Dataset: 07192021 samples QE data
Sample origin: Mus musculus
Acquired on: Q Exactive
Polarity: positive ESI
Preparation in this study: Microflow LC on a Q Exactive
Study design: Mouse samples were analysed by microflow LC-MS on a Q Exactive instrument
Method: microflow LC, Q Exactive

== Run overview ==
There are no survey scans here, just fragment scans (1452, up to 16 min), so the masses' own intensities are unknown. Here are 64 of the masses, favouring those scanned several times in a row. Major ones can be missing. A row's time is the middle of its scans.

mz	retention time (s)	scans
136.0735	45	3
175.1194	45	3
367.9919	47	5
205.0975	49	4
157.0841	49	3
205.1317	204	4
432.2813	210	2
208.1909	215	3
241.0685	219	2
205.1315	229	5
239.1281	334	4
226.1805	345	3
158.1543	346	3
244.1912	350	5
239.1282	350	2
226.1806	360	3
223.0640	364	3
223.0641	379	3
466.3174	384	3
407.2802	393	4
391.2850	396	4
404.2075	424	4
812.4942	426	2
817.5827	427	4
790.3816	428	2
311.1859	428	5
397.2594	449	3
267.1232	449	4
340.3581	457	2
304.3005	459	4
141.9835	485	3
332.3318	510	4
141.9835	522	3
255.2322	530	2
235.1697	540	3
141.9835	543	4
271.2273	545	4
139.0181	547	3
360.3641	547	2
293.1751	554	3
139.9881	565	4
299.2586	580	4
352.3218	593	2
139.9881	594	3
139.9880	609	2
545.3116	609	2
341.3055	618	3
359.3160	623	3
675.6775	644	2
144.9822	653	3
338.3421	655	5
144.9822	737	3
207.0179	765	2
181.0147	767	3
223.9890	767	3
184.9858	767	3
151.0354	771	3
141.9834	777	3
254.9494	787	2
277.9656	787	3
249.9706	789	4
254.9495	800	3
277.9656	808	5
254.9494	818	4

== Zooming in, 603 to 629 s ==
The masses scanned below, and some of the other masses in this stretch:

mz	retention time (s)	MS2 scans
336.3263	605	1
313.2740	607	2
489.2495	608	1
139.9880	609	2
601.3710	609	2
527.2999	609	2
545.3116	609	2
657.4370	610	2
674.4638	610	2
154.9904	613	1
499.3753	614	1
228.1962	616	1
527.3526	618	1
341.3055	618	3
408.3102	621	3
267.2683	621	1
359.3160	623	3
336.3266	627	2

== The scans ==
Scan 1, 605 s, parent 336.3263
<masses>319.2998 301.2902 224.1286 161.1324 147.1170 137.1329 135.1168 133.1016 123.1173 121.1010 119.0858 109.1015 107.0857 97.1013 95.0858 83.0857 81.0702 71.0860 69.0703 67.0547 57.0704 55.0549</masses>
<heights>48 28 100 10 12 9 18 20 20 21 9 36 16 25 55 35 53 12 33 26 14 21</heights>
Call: Composition C22H42NO+; not identified further. Confidence 0.99.
Assigned peaks:
- 55.0549: C4H7+
- 57.0704: C4H9+
- 67.0547: C5H7+
- 69.0703: C5H9+
- 71.0860: C5H11+
- 81.0702: C6H9+
- 83.0857: C6H11+
- 95.0858: C7H11+
- 97.1013: C7H13+
- 107.0857: C8H11+
- 109.1015: C8H13+
- 119.0858: C9H11+
- 121.1010: C9H13+
- 123.1173: C9H15+
- 133.1016: C10H13+
- 135.1168: C10H15+
- 137.1329: C10H17+
- 147.1170: C11H15+
- 161.1324: C12H17+
- 301.2902: C22H37+ (loss of H2O + NH3)
- 319.2998: C22H39O+ (loss of NH3)

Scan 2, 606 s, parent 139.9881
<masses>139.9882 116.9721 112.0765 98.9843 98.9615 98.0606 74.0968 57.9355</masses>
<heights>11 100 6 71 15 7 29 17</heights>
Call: Likely inorganic or metal-containing ion. Confidence 0.80.

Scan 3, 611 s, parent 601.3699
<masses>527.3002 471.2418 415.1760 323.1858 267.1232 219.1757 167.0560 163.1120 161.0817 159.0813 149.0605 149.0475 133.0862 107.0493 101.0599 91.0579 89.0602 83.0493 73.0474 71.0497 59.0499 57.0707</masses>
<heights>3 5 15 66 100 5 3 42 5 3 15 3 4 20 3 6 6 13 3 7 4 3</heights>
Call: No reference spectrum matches. No confident formula.

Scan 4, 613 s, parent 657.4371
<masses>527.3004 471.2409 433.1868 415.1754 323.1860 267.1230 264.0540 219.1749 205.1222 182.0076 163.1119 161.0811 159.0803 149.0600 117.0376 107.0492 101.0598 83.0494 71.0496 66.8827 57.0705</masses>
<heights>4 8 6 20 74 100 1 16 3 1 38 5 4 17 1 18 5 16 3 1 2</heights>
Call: [M+H]+ of C39H60O8; best candidate, uncertain: CC(C)(C)c1cc(CCC(=O)OCC(CO)(CO)COC(=O)CCc2cc(C(C)(C)C)c(O)c(C(C)(C)C)c2)cc(C(C)(C)C)c1O. Confidence 0.62. Likely class: Benzene and substituted derivatives.
Assigned peaks:
- 83.0494: C5H7O+
- 101.0598: C5H9O2+
- 107.0492: C7H7O+
- 149.0600: C9H9O2+
- 161.0811: C7H13O4+
- 163.1119: C11H15O+
- 219.1749: C15H23O+
- 267.1230: C14H19O5+
- 323.1860: C18H27O5+
- 415.1754: C23H27O7+
- 433.1868: C23H29O8+
Ranked candidates for C39H60O8 [M+H]+:
- CC(C)(C)c1cc(CCC(=O)OCC(CO)(CO)COC(=O)CCc2cc(C(C)(C)C)c(O)c(C(C)(C)C)c2)cc(C(C)(C)C)c1O 0.62
- CC(C)(C)c1cc(CCC(=O)OCC(C)(COC(=O)CCc2cc(C(C)(C)C)c(O)c(C(C)(C)C)c2)C(O)O)cc(C(C)(C)C)c1O 0.07
- none of these 0.31

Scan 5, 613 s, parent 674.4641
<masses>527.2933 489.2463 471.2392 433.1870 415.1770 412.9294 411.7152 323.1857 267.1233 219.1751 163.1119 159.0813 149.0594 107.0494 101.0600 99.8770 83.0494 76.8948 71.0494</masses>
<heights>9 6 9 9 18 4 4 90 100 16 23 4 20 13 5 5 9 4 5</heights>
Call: Elutes with scan 4, and the two masses fit one molecule, C39H60O8, as [M+H]+ there and [M+NH4]+ here. Likely CC(C)(C)c1cc(CCC(=O)OCC(CO)(CO)COC(=O)CCc2cc(C(C)(C)C)c(O)c(C(C)(C)C)c2)cc(C(C)(C)C)c1O (C39H60O8, [M+NH4]+). Confidence 0.76. Likely class: Benzene and substituted derivatives.
Assigned peaks:
- 71.0494: C4H7O+
- 83.0494: C5H7O+
- 101.0600: C5H9O2+
- 107.0494: C7H7O+ hydroxybenzyl
- 149.0594: C9H9O2+
- 163.1119: C11H15O+
- 219.1751: C15H23O+ (piece *Cc1cc(C(C)(C)C)c(O)c(C(C)(C)C)c1)
- 267.1233: C14H19O5+
- 323.1857: C18H27O5+
- 433.1870: C23H29O8+
Ranked candidates for C39H60O8 [M+NH4]+:
- CC(C)(C)c1cc(CCC(=O)OCC(CO)(CO)COC(=O)CCc2cc(C(C)(C)C)c(O)c(C(C)(C)C)c2)cc(C(C)(C)C)c1O 0.76
- none of these 0.24

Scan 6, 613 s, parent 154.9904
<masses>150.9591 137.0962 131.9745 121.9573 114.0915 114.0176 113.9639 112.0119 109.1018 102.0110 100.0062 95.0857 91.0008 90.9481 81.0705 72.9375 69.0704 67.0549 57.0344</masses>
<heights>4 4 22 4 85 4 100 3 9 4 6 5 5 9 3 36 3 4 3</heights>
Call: Likely iron adduct ion: FeC4H7N2O+. Confidence 0.96.

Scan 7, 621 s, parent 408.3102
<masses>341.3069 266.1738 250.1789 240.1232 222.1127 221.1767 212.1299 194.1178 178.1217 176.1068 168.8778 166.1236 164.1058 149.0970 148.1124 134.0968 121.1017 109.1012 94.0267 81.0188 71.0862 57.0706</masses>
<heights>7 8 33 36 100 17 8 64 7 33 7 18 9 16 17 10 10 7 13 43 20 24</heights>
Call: Ion C24H42NO4+, likely [M+H]+ of C24H41NO4; structure open. This scan alone may not settle the call. Confidence 0.77.
Assigned peaks:
- 57.0706: C4H9+
- 71.0862: C5H11+
- 109.1012: C8H13+
- 121.1017: C9H13+
- 134.0968: C9H12N+
- 148.1124: C10H14N+
- 149.0970: C10H13O+
- 166.1236: C10H16NO+
- 176.1068: C11H14NO+
- 194.1178: C11H16NO2+
- 222.1127: C12H16NO3+
- 240.1232: C12H18NO4+

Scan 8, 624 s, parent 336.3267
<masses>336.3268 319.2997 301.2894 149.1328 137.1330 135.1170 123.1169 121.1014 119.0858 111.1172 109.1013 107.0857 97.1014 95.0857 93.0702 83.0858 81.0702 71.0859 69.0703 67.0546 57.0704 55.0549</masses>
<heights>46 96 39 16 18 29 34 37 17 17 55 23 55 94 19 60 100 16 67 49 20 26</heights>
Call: A weak lead: FA 22:2 amide, C22H41NO, [M+H]+. Confidence 0.61.
Assigned peaks:
- 55.0549: C4H7+
- 57.0704: C4H9+
- 67.0546: C5H7+
- 69.0703: C5H9+
- 71.0859: C5H11+
- 81.0702: C6H9+
- 83.0858: C6H11+
- 93.0702: C7H9+
- 95.0857: C7H11+
- 97.1014: C7H13+
- 107.0857: C8H11+
- 109.1013: C8H13+
- 111.1172: C8H15+
- 119.0858: C9H11+
- 121.1014: C9H13+
- 123.1169: C9H15+
- 135.1170: C10H15+
- 137.1330: C10H17+
- 149.1328: C11H17+
- 301.2894: C22H37+ (loss of H2O + NH3)
- 319.2997: C22H39O+ (loss of NH3)
- 336.3268: precursor

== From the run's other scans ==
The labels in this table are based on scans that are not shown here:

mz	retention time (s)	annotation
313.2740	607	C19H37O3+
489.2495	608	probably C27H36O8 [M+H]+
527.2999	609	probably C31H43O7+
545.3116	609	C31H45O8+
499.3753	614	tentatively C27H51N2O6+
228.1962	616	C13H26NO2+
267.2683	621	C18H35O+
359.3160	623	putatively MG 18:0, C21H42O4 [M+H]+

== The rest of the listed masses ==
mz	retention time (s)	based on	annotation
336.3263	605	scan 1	C22H42NO+
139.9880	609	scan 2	probably an inorganic or metal-containing ion
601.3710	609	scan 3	unknown
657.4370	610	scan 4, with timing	probably [M+H]+ of the molecule that gives 674.4638 (C39H60O8), usually a lab contaminant
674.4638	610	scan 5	likely CC(C)(C)c1cc(CCC(=O)OCC(CO)(CO)COC(=O)CCc2cc(C(C)(C)C)c(O)c(C(C)(C)C)c2)cc(C(C)(C)C)c1O, C39H60O8 [M+NH4]+, usually a lab contaminant
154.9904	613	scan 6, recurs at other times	probably an iron adduct ion (perhaps background, or a peak's tail)
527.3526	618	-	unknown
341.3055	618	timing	probably [M+H-H2O]+ of the molecule that gives 359.3160 (putatively MG 18:0)
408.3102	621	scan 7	probably C24H41NO4 [M+H]+
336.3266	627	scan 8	tentatively FA 22:2 amide, C22H41NO [M+H]+, usually a lab contaminant

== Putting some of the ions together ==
- At 610 s, 2 masses probably come from one molecule, likely CC(C)(C)c1cc(CCC(=O)OCC(CO)(CO)COC(=O)CCc2cc(C(C)(C)C)c(O)c(C(C)(C)C)c2)cc(C(C)(C)C)c1O (C39H60O8), usually a lab contaminant: 674.4638 [M+NH4]+ and 657.4370 [M+H]+.
- At 623 s, 2 masses probably come from one molecule, putatively MG 18:0 (C21H42O4): 359.3160 [M+H]+ and 341.3055 [M+H-H2O]+.